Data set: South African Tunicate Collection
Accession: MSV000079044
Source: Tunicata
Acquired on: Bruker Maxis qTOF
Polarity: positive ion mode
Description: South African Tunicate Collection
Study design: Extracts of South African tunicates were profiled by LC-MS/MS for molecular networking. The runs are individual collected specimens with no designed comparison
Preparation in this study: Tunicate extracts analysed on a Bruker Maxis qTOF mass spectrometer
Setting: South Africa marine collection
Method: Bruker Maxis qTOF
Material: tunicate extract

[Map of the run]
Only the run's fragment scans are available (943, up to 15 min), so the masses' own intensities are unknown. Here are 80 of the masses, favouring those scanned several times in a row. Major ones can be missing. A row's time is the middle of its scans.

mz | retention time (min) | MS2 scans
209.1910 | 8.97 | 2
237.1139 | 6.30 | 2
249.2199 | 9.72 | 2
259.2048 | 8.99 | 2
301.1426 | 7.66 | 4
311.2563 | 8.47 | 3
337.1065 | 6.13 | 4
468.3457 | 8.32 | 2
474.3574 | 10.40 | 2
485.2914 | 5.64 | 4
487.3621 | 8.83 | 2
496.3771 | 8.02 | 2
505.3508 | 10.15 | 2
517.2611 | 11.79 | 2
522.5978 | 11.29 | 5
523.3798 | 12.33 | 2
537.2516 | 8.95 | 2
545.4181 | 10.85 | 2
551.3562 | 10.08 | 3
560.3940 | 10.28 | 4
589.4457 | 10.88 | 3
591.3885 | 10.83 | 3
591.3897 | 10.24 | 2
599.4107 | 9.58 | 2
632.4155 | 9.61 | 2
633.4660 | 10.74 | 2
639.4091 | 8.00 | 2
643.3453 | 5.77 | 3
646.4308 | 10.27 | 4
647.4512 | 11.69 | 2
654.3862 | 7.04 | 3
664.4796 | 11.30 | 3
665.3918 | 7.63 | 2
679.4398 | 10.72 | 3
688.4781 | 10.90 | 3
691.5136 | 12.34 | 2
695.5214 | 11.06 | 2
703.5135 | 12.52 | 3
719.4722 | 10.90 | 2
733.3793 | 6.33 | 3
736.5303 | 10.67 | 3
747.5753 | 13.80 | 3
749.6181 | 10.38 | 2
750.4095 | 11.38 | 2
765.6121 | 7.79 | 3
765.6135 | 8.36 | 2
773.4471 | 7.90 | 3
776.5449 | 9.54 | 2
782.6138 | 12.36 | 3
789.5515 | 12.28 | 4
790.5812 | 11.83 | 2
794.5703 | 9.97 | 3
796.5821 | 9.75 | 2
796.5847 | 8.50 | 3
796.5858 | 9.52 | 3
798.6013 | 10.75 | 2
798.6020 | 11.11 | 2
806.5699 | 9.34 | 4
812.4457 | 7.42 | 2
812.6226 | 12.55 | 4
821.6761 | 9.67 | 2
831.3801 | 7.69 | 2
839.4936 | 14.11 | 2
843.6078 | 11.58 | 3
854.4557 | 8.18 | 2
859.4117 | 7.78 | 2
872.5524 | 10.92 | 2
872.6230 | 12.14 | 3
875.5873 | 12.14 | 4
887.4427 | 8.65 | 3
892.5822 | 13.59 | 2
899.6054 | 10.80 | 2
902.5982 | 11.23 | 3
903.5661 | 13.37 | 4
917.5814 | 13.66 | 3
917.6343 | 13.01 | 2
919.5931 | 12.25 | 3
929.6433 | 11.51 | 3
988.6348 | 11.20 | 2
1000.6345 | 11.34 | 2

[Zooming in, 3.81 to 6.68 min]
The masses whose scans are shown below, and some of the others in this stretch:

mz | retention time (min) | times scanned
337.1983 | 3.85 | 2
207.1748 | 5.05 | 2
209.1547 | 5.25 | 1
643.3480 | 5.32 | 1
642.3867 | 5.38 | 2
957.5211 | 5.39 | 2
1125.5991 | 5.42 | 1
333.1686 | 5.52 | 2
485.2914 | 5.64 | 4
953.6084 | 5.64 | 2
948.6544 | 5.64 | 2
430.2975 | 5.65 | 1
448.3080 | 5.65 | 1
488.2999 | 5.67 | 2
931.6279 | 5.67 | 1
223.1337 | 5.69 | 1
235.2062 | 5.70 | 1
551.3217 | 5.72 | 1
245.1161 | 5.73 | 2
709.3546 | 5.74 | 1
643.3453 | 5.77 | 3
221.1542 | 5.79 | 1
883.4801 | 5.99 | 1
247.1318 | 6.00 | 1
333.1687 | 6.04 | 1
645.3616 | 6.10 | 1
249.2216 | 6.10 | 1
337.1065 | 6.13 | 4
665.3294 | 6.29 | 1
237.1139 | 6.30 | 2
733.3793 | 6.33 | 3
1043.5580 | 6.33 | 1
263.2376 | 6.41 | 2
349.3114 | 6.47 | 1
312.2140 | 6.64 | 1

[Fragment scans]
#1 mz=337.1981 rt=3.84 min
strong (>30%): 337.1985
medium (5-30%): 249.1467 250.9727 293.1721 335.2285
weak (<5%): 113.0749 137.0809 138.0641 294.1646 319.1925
[M+H]+ of C15H24N6O3, probably C1CN(c2nc(N3CCOCC3)nc(N3CCOCC3)n2)CCO1. (p = 0.71).
Chance of each structure for C15H24N6O3 [M+H]+: C1CN(c2nc(N3CCOCC3)nc(N3CCOCC3)n2)CCO1: 71%; something else: 29%
Annotated peaks: 337.1985 = C15H25N6O3+ (precursor); 293.1721 = C13H21N6O2+ loss of C2H4O; 249.1467 = C11H17N6O+ loss of C4H8O2

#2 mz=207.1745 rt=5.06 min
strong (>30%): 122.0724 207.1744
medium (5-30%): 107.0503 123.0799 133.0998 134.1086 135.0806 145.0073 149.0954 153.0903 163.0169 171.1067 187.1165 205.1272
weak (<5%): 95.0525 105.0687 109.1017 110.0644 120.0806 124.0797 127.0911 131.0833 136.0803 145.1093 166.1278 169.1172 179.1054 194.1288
By mass alone: 109.1017 C8H13+, 107.0503 C7H7O+. No confident formula. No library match.

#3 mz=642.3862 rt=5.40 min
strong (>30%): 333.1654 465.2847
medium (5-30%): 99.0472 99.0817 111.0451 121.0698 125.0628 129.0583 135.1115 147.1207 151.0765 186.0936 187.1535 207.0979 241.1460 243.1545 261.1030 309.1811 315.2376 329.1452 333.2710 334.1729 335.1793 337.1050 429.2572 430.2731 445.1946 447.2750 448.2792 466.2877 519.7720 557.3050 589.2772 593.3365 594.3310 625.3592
By mass alone: 111.0451 C6H7O2+, 99.0817 C6H11O+. No confident formula. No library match.

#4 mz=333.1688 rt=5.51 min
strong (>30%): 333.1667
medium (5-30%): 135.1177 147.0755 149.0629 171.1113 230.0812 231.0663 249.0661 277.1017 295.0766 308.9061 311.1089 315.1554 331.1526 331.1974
Ion formula probably C17H26NaO5+. This ion alone may not settle the call.

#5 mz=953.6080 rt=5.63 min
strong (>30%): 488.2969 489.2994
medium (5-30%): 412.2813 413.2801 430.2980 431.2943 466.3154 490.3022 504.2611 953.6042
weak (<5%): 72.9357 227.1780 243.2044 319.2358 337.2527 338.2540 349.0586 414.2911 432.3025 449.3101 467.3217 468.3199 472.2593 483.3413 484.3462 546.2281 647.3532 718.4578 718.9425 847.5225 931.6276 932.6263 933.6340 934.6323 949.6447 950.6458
Ion formula C52H86N2NaO12+; adduct and structure open. (p = 1.00). Class: Steroids and steroid derivatives.
Annotated peaks: 953.6042 = C52H86N2NaO12+ (precursor); 430.2980 = C26H40NO4+; 412.2813 = C24H39NNaO3+

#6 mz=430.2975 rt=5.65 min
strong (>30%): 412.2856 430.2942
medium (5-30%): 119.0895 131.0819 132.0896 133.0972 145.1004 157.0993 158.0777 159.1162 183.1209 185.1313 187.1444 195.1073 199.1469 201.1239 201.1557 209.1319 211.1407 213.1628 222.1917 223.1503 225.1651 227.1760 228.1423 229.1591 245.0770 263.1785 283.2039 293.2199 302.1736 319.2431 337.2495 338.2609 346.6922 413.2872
Ion formula C26H40NO4+; adduct and structure open. (p = 1.00). Class: Steroids and steroid derivatives. May be an in-source fragment.
Annotated peaks: 430.2942 = C26H40NO4+ (precursor); 412.2856 = C26H38NO3+ loss of H2O; 319.2431 = C24H31+; 302.1736 = C18H24NO3+; 283.2039 = C20H27O+; 229.1591 = C16H21O+; 225.1651 = C17H21+; 223.1503 = C17H19+; 213.1628 = C16H21+; 209.1319 = C16H17+; 199.1469 = C15H19+; 185.1313 = C14H17+; 159.1162 = C12H15+; 145.1004 = C11H13+

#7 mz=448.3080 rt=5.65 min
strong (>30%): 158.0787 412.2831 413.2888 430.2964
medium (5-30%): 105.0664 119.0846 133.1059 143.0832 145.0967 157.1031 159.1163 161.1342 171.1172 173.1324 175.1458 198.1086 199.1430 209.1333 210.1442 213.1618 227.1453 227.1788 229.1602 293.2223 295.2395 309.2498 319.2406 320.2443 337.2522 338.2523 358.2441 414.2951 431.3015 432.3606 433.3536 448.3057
Ion formula C26H42NO5+; adduct and structure open. (p = 1.00). Class: Steroids and steroid derivatives.
Annotated peaks: 448.3057 = C26H42NO5+ (precursor); 430.2964 = C26H40NO4+ loss of H2O; 412.2831 = C26H38NO3+ loss of 2 H2O; 337.2522 = C24H33O+; 320.2443 = C16H34NO5+; 319.2406 = C24H31+; 229.1602 = C16H21O+; 227.1788 = C17H23+; 227.1453 = C16H19O+; 209.1333 = C16H17+; 173.1324 = C13H17+; 171.1172 = C13H15+; 159.1163 = C12H15+; 119.0846 = C9H11+

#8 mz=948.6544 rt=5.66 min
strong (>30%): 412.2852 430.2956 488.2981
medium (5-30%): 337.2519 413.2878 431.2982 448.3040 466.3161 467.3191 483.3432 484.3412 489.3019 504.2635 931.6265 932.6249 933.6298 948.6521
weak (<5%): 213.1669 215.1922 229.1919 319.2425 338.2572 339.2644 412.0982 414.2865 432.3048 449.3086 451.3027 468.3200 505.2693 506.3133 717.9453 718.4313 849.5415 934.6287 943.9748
Tentatively glycocholic acid, CC(CCC(=O)NCC(=O)O)C1CCC2C3C(O)CC4CC(O)CCC4(C)C3CC(O)C12C or a related isomer (C26H43NO6, [2M+NH4]+). (p = 0.53). Class: Steroids and steroid derivatives. This ion alone may not settle the call.
Annotated peaks: 948.6521 = C52H90N3O12+ (precursor); 932.6249 = C51H86N3O12+ loss of CH4; 931.6265 = C52H87N2O12+ loss of NH3; 483.3432 = C26H47N2O6+; 412.2852 = C26H38NO3+

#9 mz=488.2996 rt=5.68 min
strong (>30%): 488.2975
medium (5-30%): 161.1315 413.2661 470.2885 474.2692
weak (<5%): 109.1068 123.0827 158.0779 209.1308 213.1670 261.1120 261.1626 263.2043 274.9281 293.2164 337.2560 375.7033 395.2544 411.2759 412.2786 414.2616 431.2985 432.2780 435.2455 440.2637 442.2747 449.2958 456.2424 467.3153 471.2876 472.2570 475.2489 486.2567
Elutes with scan 8, and together they fit one molecule, C26H43NO6, as [2M+NH4]+ there and [M+Na]+ here. Tentatively glycocholic acid, CC(CCC(=O)NCC(=O)O)C1CCC2C3C(O)CC4CC(O)CCC4(C)C3CC(O)C12C or a related isomer (C26H43NO6, [M+Na]+).

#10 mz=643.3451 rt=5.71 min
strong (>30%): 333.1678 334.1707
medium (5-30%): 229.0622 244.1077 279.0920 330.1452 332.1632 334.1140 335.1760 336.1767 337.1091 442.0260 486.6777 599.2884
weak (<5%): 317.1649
Ranked ion formulas (unconfirmed): C29H56O13P+ 0.09. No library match.

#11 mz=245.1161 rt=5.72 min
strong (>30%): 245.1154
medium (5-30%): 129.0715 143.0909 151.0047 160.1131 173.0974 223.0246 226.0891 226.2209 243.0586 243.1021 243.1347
Ion formula probably C13H18NaO3+. A better scan would help confirm this.

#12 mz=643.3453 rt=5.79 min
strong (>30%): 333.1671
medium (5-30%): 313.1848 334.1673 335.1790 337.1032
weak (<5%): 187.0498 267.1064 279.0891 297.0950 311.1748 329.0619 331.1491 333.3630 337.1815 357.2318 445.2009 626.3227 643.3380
Ranked ion formulas (unconfirmed): C31H51N2O12+ 0.08. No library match.

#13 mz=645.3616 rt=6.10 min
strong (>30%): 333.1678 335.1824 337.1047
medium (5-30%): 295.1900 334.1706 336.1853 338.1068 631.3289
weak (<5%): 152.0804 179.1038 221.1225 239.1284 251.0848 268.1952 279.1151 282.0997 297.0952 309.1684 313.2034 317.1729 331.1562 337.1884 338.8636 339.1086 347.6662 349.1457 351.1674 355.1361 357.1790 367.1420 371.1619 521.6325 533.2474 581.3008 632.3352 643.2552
Ranked ion formulas (unconfirmed): C29H58O13P+ 0.10. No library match.

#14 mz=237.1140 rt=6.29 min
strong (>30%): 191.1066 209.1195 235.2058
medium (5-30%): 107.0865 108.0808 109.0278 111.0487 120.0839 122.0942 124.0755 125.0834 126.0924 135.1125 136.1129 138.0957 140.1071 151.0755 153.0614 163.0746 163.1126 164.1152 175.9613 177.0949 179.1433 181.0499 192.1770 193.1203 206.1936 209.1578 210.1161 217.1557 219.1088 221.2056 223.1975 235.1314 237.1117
Ion formula probably C13H17O4+. A better scan would help confirm this.

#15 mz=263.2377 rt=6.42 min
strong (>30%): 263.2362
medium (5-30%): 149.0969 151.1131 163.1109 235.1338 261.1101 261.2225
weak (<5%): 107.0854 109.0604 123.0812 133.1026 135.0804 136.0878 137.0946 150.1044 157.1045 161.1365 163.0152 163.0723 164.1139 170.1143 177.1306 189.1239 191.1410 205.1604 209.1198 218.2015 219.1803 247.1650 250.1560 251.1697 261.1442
Ion formula probably C18H31O+.

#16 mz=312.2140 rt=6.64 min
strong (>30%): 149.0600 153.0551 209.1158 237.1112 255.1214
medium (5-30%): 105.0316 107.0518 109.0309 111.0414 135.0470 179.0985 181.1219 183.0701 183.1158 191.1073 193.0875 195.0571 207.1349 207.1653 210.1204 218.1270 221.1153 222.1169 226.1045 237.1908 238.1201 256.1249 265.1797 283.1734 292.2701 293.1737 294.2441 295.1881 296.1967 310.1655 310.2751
Ion formula probably C17H30NO4+. A better scan would help confirm this.

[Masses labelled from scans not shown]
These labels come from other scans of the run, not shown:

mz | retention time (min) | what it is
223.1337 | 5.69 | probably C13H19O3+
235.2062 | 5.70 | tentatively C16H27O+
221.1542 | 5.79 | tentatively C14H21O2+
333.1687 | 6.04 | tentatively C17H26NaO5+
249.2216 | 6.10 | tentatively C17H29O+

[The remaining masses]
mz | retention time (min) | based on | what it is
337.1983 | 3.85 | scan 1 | likely C1CN(c2nc(N3CCOCC3)nc(N3CCOCC3)n2)CCO1, C15H24N6O3 [M+H]+, usually a lab contaminant
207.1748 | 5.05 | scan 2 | not assigned
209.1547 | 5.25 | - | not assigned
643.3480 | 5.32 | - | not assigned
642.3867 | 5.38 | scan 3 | not assigned
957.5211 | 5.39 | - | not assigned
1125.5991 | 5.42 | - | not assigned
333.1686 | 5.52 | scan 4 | tentatively C17H26NaO5+
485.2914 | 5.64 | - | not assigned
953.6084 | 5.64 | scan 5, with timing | probably [2M+Na]+ of the molecule that gives 488.2999 (tentatively glycocholic acid or an isomer)
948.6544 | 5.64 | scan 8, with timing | probably [2M+NH4]+ of the molecule that gives 488.2999 (tentatively glycocholic acid or an isomer)
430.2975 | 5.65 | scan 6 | C26H40NO4+
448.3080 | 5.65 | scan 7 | C26H42NO5+
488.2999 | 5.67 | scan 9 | tentatively glycocholic acid or an isomer, C26H43NO6 [M+Na]+
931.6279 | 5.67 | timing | probably [2M+H]+ of the molecule that gives 488.2999 (tentatively glycocholic acid or an isomer)
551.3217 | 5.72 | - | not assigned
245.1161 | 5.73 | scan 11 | tentatively C13H18NaO3+
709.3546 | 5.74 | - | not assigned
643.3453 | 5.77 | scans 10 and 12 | not assigned
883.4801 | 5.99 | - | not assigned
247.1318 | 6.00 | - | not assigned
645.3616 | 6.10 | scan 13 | not assigned
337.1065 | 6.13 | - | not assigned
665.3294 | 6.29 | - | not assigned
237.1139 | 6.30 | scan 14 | tentatively C13H17O4+
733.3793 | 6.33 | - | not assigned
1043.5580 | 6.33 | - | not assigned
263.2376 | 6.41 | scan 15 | tentatively C18H31O+
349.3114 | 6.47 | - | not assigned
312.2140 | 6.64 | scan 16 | tentatively C17H30NO4+

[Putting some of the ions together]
- At 5.67 min, 4 masses probably come from one molecule, tentatively glycocholic acid or an isomer (C26H43NO6): 488.2999 [M+Na]+, 931.6279 [2M+H]+, 953.6084 [2M+Na]+ and 948.6544 [2M+NH4]+.